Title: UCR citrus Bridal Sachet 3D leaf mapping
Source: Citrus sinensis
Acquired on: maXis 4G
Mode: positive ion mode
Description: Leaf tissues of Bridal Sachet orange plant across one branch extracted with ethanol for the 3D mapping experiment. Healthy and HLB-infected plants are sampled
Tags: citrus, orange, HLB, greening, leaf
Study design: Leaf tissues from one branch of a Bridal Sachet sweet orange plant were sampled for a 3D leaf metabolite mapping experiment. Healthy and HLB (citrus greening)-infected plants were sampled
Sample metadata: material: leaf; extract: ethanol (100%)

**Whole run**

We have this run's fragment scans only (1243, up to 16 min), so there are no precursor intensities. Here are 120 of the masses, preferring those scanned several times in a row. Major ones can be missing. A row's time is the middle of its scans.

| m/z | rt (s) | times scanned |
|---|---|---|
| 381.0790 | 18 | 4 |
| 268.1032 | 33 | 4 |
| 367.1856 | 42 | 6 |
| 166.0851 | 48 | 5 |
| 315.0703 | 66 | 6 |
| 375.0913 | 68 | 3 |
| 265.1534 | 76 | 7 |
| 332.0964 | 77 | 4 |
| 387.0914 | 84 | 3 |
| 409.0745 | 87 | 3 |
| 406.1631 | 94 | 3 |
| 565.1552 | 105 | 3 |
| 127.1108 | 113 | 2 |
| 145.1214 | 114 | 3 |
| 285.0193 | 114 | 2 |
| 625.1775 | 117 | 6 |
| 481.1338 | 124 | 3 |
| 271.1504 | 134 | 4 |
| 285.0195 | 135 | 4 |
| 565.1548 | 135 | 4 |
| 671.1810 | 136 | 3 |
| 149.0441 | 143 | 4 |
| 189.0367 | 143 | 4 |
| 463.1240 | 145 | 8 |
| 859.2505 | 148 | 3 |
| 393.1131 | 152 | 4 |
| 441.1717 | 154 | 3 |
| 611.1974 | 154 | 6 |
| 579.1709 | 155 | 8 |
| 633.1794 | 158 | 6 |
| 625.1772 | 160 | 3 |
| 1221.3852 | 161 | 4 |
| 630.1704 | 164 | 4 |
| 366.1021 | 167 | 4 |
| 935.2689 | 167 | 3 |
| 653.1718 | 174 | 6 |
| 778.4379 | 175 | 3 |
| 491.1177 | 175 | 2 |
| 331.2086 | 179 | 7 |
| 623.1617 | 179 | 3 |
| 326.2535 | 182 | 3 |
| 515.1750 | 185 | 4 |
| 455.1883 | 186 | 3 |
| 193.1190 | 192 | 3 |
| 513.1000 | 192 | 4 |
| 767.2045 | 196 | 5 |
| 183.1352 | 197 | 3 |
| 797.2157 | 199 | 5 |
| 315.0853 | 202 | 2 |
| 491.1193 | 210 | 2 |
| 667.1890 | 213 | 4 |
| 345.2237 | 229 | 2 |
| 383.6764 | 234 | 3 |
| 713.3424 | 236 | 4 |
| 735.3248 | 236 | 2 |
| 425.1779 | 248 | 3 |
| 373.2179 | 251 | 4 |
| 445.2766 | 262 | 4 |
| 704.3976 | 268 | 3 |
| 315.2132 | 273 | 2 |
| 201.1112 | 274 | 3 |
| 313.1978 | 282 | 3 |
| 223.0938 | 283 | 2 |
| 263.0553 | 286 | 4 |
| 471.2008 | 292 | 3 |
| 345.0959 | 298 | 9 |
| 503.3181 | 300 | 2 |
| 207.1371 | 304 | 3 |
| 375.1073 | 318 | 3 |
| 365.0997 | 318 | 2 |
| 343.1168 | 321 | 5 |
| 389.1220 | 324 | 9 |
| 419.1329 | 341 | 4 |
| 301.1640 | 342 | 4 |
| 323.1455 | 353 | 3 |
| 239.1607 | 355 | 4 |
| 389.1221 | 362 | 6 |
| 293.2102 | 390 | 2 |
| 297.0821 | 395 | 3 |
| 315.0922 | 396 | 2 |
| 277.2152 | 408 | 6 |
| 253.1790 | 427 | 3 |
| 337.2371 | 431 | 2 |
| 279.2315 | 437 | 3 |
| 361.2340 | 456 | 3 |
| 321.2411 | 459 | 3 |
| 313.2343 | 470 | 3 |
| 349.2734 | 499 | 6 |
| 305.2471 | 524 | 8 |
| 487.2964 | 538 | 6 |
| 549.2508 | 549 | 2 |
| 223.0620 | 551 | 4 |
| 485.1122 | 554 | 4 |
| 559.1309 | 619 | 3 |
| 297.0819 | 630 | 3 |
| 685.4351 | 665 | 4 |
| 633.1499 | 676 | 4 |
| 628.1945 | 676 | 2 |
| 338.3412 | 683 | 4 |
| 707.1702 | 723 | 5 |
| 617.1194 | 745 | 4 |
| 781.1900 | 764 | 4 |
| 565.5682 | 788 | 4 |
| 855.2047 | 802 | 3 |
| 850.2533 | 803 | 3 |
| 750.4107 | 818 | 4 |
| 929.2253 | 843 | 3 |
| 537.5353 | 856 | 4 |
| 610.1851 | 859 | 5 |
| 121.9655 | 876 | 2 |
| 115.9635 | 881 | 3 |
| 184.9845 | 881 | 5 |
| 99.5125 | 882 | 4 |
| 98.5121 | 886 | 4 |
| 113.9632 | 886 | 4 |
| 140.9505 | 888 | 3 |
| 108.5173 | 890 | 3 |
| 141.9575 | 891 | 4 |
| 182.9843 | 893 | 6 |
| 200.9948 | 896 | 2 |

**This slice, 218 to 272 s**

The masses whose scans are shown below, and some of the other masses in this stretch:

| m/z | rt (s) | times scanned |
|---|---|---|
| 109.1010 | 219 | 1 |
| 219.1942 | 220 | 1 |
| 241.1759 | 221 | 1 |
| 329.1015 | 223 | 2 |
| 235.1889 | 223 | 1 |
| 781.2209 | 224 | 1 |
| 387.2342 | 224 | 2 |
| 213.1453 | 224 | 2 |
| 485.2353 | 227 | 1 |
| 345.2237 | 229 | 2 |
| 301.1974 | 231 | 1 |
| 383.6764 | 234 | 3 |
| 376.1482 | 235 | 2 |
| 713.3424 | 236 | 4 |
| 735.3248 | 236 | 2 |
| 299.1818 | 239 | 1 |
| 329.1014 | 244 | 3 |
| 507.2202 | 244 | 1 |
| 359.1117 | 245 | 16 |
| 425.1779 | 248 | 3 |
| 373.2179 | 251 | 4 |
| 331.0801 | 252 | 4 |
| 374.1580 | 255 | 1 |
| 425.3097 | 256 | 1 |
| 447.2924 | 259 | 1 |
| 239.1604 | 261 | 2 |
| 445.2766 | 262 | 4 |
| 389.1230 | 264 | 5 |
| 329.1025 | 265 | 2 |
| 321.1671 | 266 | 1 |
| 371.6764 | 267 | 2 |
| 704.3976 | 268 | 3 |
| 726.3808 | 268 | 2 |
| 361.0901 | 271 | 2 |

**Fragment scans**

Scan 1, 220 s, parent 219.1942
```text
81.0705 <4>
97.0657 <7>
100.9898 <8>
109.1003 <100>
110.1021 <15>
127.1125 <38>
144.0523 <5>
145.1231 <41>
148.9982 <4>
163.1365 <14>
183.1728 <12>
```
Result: Likely formula C12H26O3 ([M+H]+, ion C12H27O3+).
Peak formulas, by exact mass:
  97.0657: C6H9O+
  109.1003: C8H13+
  145.1231: C8H17O2+ (loss of C4H10O)
  183.1728: C12H23O+ (loss of 2 H2O)

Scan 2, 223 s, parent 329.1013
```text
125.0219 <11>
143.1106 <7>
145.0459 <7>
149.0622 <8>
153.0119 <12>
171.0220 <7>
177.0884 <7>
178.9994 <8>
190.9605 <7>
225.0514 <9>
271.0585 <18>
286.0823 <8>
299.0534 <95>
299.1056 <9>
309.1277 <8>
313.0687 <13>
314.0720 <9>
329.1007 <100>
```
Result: Likely formula C18H16O6 ([M+H]+, ion C18H17O6+). Likely class: Flavonoids.
Peak formulas, by exact mass:
  125.0219: C6H5O3+
  271.0585: C15H11O5+ (loss of C3H6O)
  299.0534: C16H11O6+ (loss of C2H6)
  313.0687: C17H13O6+ (loss of CH4)
  329.1007: precursor

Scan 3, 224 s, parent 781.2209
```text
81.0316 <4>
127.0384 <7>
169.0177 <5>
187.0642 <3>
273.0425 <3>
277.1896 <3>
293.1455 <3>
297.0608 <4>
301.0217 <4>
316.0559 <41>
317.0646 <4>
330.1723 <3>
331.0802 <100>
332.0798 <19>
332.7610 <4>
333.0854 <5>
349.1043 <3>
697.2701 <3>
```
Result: Tentative composition C35H41O20+.
Peak formulas, by exact mass:
  127.0384: C6H7O3+
  297.0608: C13H13O8+
  317.0646: C16H13O7+
  331.0802: C17H15O7+

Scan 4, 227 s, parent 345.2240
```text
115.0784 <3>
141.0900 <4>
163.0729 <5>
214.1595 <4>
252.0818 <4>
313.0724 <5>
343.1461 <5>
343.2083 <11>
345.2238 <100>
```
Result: Ion formula C16H34NaO6+; adduct and structure open. This ion alone may not settle the call.

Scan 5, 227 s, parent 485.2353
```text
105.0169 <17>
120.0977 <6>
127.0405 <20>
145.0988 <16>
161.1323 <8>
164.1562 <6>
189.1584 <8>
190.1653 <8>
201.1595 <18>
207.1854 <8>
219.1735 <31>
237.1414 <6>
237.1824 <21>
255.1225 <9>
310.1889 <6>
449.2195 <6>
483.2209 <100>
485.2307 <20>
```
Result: Tentative composition C24H37O10+. A better scan would help confirm this.

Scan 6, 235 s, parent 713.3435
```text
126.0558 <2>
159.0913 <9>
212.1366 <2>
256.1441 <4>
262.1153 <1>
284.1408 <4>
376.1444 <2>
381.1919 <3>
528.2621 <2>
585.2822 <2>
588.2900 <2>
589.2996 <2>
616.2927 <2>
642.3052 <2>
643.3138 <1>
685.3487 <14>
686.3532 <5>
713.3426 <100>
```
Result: Likely formula C37H44N8O7 ([M+H]+, ion C37H45N8O7+). Likely class: Carboxylic acids and derivatives.
Peak formulas, by exact mass:
  126.0558: C6H8NO2+
  159.0913: C10H11N2+
  256.1441: C15H18N3O+
  376.1444: C25H18N3O+
  642.3052: C34H40N7O6+ (loss of C3H5NO)
  685.3487: C36H45N8O6+ (loss of CO)
  713.3426: precursor
Structure candidates for C37H44N8O7 [M+H]+, most likely first:
  CC1NC(=O)CNC(=O)CNC(=O)C(Cc2ccccc2)NC(=O)C(Cc2c[nH]c3ccccc23)NC(=O)C2CCCN2C(=O)C2CCCN2C1=O (in silico), p=0.21
  other, p=0.79

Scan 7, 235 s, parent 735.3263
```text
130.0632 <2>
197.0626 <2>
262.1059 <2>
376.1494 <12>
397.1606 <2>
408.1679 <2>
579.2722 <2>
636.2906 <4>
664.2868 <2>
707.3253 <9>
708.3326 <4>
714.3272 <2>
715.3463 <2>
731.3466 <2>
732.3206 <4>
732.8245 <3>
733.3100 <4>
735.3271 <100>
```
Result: Comes out with scan 6, and together they fit one molecule, C37H44N8O7, as [M+H]+ there and [M+Na]+ here. [M+Na]+ of C37H44N8O7; a weak lead is Citrusin II, CC1NC(=O)C2CCCN2C(=O)CNC(=O)CNC(=O)C(Cc2c[nH]c3ccccc23)NC(=O)C(Cc2ccccc2)NC(=O)C2CCCN2C1=O or something close to it. A better scan would help confirm this.
Peak formulas, by exact mass:
  707.3253: C36H44N8NaO6+ (loss of CO)
  735.3271: precursor

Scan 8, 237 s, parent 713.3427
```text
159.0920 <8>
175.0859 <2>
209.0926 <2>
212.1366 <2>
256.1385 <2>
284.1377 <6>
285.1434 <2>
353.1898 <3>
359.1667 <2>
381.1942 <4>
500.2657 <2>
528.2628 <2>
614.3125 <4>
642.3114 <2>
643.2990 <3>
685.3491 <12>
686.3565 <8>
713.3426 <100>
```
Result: Elutes with scan 7, and together they fit one molecule, C37H44N8O7, as [M+Na]+ there and [M+H]+ here. The ion is then C37H45N8O7+.
Peak formulas, by exact mass:
  159.0920: C10H11N2+
  175.0859: C10H11N2O+
  209.0926: C10H13N2O3+
  284.1377: C16H18N3O2+
  643.2990: C33H39N8O6+ (loss of C4H6O)
  685.3491: C36H45N8O6+ (loss of CO)
  713.3426: precursor
Structure candidates for C37H44N8O7 [M+H]+, most likely first:
  CC1NC(=O)CNC(=O)CNC(=O)C(Cc2ccccc2)NC(=O)C(Cc2c[nH]c3ccccc23)NC(=O)C2CCCN2C(=O)C2CCCN2C1=O (in silico), p=0.21
  other, p=0.79

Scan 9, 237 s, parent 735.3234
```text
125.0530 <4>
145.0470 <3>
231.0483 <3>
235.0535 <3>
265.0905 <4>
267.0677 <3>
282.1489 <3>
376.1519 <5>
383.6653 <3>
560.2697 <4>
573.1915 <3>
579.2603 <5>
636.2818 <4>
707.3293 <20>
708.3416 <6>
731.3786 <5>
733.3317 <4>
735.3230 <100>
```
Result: Appears at about the same time as scan 6, and the two masses fit one molecule, C37H44N8O7, as [M+H]+ there and [M+Na]+ here. [M+Na]+ of C37H44N8O7; a weak lead is Citrusin II, CC1NC(=O)C2CCCN2C(=O)CNC(=O)CNC(=O)C(Cc2c[nH]c3ccccc23)NC(=O)C(Cc2ccccc2)NC(=O)C2CCCN2C1=O or something close to it. A better scan would help confirm this.
Peak formulas, by exact mass:
  707.3293: C36H44N8NaO6+ (loss of CO)
  735.3230: precursor

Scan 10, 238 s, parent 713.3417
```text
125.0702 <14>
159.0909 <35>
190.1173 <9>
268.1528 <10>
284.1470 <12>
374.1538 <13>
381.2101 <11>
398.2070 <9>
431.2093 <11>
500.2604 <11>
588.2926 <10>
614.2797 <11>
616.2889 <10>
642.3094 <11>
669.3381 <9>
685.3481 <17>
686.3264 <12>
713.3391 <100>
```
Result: Elutes with scan 7, and the two masses fit one molecule, C37H44N8O7, as [M+Na]+ there and [M+H]+ here. So this ion is probably C37H45N8O7+.
Peak formulas, by exact mass:
  125.0702: C6H9N2O+
  159.0909: C10H11N2+
  190.1173: C7H16N3O3+
  616.2889: C32H38N7O6+ (loss of C5H7NO)
  685.3481: C36H45N8O6+ (loss of CO)
  686.3264: C36H44N7O7+ (loss of HCN)
  713.3391: precursor
Structure candidates for C37H44N8O7 [M+H]+, most likely first:
  CC1NC(=O)CNC(=O)CNC(=O)C(Cc2ccccc2)NC(=O)C(Cc2c[nH]c3ccccc23)NC(=O)C2CCCN2C(=O)C2CCCN2C1=O (in silico), p=0.19
  other, p=0.81

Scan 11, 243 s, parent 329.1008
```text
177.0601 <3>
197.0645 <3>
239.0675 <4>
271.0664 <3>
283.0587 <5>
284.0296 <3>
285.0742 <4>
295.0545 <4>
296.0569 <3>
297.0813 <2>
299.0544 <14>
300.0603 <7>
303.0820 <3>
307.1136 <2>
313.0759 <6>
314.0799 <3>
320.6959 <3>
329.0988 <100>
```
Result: Likely formula C18H16O6 ([M+H]+, ion C18H17O6+).

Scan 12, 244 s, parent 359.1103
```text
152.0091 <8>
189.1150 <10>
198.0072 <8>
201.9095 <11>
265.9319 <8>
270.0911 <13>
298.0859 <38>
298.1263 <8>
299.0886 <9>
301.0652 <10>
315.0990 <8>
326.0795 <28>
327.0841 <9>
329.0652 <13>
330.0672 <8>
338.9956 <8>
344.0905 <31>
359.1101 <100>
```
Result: Likely formula C19H18O7 ([M+H]+, ion C19H19O7+).

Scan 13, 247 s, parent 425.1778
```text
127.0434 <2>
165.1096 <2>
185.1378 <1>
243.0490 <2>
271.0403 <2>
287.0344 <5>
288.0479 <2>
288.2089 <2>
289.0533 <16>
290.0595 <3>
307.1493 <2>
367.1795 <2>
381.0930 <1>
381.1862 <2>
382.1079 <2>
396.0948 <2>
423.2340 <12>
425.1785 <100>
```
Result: Tentative composition C19H30NaO9+.
Peak formulas, by exact mass:
  271.0403: C9H12NaO8+
  287.0344: C9H12NaO9+
  307.1493: C15H24NaO5+
  381.1862: C18H30NaO7+ (loss of CO2)
  425.1785: precursor
Structure candidates for C19H30O9 [M+Na]+, most likely first:
  C=CC(C)(CCC=C(C)C)OC1OC(COC(=O)CC(=O)O)C(O)C(O)C1O, p=0.34
  CC(C)=CCCC(C)=CCOC1OC(COC(=O)CC(=O)O)C(O)C(O)C1O, p=0.06
  other, p=0.60

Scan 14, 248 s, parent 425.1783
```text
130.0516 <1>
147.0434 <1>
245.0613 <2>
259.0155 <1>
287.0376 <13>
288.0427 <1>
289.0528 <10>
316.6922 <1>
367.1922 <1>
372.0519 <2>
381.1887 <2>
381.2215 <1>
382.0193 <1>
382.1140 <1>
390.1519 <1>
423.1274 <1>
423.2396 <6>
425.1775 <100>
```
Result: Tentative composition C19H30NaO9+.

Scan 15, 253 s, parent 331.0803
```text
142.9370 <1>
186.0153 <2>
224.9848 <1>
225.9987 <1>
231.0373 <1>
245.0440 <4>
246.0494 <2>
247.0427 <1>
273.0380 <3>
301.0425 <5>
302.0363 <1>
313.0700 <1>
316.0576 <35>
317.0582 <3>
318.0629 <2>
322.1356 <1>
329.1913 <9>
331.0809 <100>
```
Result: Ion formula C17H15O7+; adduct and structure open. Likely class: Flavonoids.
Peak formulas, by exact mass:
  245.0440: C13H9O5+ (loss of C4H6O2)
  273.0380: C14H9O6+ (loss of C3H6O)
  331.0809: precursor

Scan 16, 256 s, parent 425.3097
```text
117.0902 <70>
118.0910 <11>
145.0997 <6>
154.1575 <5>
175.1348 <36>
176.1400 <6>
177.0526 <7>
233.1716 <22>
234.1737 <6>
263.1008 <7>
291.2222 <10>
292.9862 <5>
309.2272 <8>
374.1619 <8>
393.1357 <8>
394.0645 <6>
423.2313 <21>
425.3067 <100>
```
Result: Tentatively PPG (7), CC(O)COC(C)COC(C)COC(C)COC(C)COC(C)COC(C)CO (C21H44O8, [M+H]+).

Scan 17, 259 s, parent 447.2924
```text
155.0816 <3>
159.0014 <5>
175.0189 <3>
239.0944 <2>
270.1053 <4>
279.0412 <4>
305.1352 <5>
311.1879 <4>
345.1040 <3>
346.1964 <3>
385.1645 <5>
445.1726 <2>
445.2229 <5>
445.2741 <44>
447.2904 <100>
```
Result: Appears at about the same time as scan 16, and the two masses fit one molecule, C21H44O8, as [M+H]+ there and [M+Na]+ here. The ion is then C21H44NaO8+.

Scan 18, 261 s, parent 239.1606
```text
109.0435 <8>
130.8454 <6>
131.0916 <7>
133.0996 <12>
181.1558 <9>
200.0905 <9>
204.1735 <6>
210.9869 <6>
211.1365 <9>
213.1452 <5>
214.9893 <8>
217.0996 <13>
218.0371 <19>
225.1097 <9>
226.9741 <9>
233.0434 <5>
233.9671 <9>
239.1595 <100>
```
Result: Ion formula C12H24NaO3+; adduct and structure open. This ion alone may not settle the call.

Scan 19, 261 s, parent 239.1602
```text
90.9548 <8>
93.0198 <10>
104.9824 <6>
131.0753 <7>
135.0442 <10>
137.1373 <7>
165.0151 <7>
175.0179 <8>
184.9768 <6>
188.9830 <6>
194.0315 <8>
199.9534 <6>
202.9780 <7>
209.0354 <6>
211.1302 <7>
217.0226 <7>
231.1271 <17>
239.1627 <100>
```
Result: Tentative composition C12H24NaO3+. This ion alone may not settle the call.

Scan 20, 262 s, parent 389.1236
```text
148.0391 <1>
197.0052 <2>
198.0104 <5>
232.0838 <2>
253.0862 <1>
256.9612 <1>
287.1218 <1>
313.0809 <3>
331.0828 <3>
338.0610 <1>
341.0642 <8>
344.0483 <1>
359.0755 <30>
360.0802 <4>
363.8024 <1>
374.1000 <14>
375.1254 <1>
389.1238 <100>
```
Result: Likely formula C20H20O8 ([M+H]+, ion C20H21O8+). Likely class: Flavonoids.
Peak formulas, by exact mass:
  253.0862: C16H13O3+
  331.0828: C17H15O7+ (loss of C3H6O)
  341.0642: C18H13O7+
  359.0755: C18H15O8+ (loss of C2H6)
  389.1238: precursor

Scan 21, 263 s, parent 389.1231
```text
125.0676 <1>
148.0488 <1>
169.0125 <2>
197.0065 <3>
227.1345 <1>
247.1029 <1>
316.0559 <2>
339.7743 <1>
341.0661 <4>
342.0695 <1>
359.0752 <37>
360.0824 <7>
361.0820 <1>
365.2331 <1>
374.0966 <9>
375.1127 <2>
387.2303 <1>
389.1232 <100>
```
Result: [M+H]+ of C20H20O8. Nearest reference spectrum 5-Demethylnobiletin, COc1ccc(-c2cc(=O)c3c(O)c(OC)c(OC)c(OC)c3o2)cc1OC; the fit is partial, so an isomer is as likely. Alternative with the same formula: 3'-Demethylnobiletin (COc1ccc(-c2cc(=O)c3c(OC)c(OC)c(OC)c(OC)c3o2)cc1O). (Phenylpropanoids and polyketides / Flavonoids).
Peak formulas, by exact mass:
  169.0125: C7H5O5+
  197.0065: C8H5O6+
  341.0661: C18H13O7+
  359.0752: C18H15O8+ (loss of C2H6)
  389.1232: precursor

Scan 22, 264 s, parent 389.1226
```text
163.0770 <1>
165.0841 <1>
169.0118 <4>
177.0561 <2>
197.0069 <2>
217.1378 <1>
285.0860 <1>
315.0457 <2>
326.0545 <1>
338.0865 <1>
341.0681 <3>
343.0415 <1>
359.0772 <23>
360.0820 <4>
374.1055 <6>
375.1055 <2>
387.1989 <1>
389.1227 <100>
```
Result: Likely formula C20H20O8 ([M+H]+, ion C20H21O8+). A better scan would help confirm this.
Peak formulas, by exact mass:
  169.0118: C7H5O5+
  197.0069: C8H5O6+
  315.0457: C16H11O7+ (loss of C4H10O)
  359.0772: C18H15O8+ (loss of C2H6)
  375.1055: C19H19O8+ (loss of CH2)
  389.1227: precursor

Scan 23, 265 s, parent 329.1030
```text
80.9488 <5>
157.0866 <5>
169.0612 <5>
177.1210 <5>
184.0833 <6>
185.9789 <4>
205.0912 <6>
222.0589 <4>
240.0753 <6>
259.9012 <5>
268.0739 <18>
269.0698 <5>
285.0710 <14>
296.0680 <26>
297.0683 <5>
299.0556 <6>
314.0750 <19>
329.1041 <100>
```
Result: Likely formula C18H16O6 ([M+H]+, ion C18H17O6+).
Peak formulas, by exact mass:
  299.0556: C16H11O6+ (loss of C2H6)
  329.1041: precursor
Structure candidates for C18H16O6 [M+H]+, most likely first:
  1-hydroxy-3,5,6-trimethoxy-2-methylanthracene-9,10-dione, COc1cc2c(c(O)c1C)C(=O)c1ccc(OC)c(OC)c1C2=O, p=0.07
  5-Hydroxy-6,7,4'-trimethoxyisoflavone, COc1ccc(-c2coc3cc(OC)c(OC)c(O)c3c2=O)cc1, p=0.06
  2-(2-hydroxyphenyl)-5,6,7-trimethoxychromen-4-one, COc1cc2oc(-c3ccccc3O)cc(=O)c2c(OC)c1OC, p=0.03
  other, p=0.84

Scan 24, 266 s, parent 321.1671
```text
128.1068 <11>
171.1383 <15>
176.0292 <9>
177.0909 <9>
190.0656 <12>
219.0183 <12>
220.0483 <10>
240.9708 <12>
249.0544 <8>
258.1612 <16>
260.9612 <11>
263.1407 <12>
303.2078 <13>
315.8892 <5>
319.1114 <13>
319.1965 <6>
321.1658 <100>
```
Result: Tentative composition C16H26NaO5+. This ion alone may not settle the call.

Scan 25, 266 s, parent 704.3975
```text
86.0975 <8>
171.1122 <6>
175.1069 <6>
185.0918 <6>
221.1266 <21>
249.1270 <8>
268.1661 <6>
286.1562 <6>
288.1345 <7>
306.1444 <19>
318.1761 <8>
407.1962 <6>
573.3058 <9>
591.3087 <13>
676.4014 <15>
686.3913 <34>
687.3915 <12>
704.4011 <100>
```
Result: Likely formula C34H53N7O9 ([M+H]+, ion C34H54N7O9+). Likely class: Carboxylic acids and derivatives.
Peak formulas, by exact mass:
  86.0975: C5H12N+
  171.1122: C8H15N2O2+
  175.1069: C7H15N2O3+
  185.0918: C8H13N2O3+
  221.1266: C12H17N2O2+
  249.1270: C18H17O+
  318.1761: C12H24N5O5+
  407.1962: C24H27N2O4+
  591.3087: C28H43N6O8+
  676.4014: C33H54N7O8+ (loss of CO)
  686.3913: C34H52N7O8+ (loss of H2O)
  704.4011: precursor

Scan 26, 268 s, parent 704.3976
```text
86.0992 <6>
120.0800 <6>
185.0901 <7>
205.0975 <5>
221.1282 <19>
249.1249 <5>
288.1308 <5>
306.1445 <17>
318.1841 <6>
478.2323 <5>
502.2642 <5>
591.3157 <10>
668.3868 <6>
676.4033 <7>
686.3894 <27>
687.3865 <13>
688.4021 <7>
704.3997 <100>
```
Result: Likely formula C34H53N7O9 ([M+H]+, ion C34H54N7O9+). Likely class: Carboxylic acids and derivatives.
Peak formulas, by exact mass:
  120.0800: C8H10N+
  205.0975: C11H13N2O2+
  221.1282: C12H17N2O2+
  676.4033: C33H54N7O8+ (loss of CO)
  686.3894: C34H52N7O8+ (loss of H2O)
  704.3997: precursor

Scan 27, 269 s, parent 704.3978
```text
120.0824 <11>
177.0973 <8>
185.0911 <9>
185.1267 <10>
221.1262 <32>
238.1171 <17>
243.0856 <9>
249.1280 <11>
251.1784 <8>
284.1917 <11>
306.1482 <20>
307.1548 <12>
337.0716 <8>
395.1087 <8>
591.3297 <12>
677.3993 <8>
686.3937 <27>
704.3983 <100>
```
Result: Likely formula C34H53N7O9 ([M+H]+, ion C34H54N7O9+). Likely class: Carboxylic acids and derivatives. A better scan would help confirm this.
Peak formulas, by exact mass:
  177.0973: C5H13N4O3+
  185.0911: C8H13N2O3+
  185.1267: C9H17N2O2+
  238.1171: C11H16N3O3+
  251.1784: C19H23+
  284.1917: C9H26N5O5+
  395.1087: C17H19N2O9+
  704.3983: precursor

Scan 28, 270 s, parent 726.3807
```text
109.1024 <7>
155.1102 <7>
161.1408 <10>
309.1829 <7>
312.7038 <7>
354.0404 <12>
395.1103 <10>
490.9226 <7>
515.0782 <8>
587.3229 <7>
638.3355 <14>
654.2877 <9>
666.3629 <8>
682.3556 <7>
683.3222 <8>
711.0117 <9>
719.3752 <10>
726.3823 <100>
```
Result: Appears at about the same time as scan 25, and the two masses fit one molecule, C34H53N7O9, as [M+H]+ there and [M+Na]+ here. So this ion is probably C34H53N7NaO9+.
Peak formulas, by exact mass:
  654.2877: C29H41N7NaO9+ (loss of C5H12)
  666.3629: C34H48N7O7+
  726.3823: precursor

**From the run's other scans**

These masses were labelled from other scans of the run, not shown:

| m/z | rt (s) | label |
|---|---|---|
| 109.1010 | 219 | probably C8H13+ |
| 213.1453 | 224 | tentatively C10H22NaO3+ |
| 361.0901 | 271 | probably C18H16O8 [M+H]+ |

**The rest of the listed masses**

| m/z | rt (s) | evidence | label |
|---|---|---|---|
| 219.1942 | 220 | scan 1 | probably C12H26O3 [M+H]+ |
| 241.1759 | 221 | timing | probably [M+Na]+ of the molecule that gives 219.1942 (C12H26O3) |
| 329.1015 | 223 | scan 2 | probably C18H16O6 [M+H]+ |
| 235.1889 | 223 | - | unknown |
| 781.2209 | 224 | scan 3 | tentatively C35H41O20+ |
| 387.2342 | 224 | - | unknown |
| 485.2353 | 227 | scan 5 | tentatively C24H37O10+ |
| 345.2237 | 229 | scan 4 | probably C16H34NaO6+ |
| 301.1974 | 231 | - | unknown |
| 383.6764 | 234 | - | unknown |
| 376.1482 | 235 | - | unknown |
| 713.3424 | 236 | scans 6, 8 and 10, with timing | probably [M+H]+ of the molecule that gives 735.3248 (tentatively Citrusin II or an isomer) |
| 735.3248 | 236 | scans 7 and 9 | tentatively Citrusin II or an isomer, C37H44N8O7 [M+Na]+ |
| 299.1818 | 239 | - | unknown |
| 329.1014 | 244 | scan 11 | probably C18H16O6 [M+H]+ |
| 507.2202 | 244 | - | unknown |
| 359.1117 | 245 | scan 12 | probably C19H18O7 [M+H]+ |
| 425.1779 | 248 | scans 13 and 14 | tentatively C19H30NaO9+ |
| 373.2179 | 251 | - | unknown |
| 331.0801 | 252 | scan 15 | C17H15O7+ |
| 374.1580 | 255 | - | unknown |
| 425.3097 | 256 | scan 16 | tentatively PPG (7), C21H44O8 [M+H]+, usually a lab contaminant |
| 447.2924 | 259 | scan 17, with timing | probably [M+Na]+ of the molecule that gives 425.3097 (tentatively PPG (7)), usually a lab contaminant |
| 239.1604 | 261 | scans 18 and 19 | probably C12H24NaO3+ |
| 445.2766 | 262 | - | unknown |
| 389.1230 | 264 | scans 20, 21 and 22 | tentatively 5-Demethylnobiletin or an isomer, C20H20O8 [M+H]+ |
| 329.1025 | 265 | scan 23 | probably C18H16O6 [M+H]+ |
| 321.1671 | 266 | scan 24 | tentatively C16H26NaO5+ |
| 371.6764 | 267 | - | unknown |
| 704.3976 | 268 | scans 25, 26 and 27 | probably C34H53N7O9 [M+H]+ |
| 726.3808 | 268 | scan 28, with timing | probably [M+Na]+ of the molecule that gives 704.3976 (C34H53N7O9) |

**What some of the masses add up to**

- At 220 s, 2 masses probably come from one molecule, C12H26O3: 219.1942 [M+H]+ and 241.1759 [M+Na]+.
- At 236 s, 2 masses probably come from one molecule, tentatively Citrusin II or an isomer (C37H44N8O7): 735.3248 [M+Na]+ and 713.3424 [M+H]+.
- At 256 s, 2 masses probably come from one molecule, tentatively PPG (7) (C21H44O8), usually a lab contaminant: 425.3097 [M+H]+ and 447.2924 [M+Na]+.
- At 268 s, 2 masses probably come from one molecule, C34H53N7O9: 704.3976 [M+H]+ and 726.3808 [M+Na]+.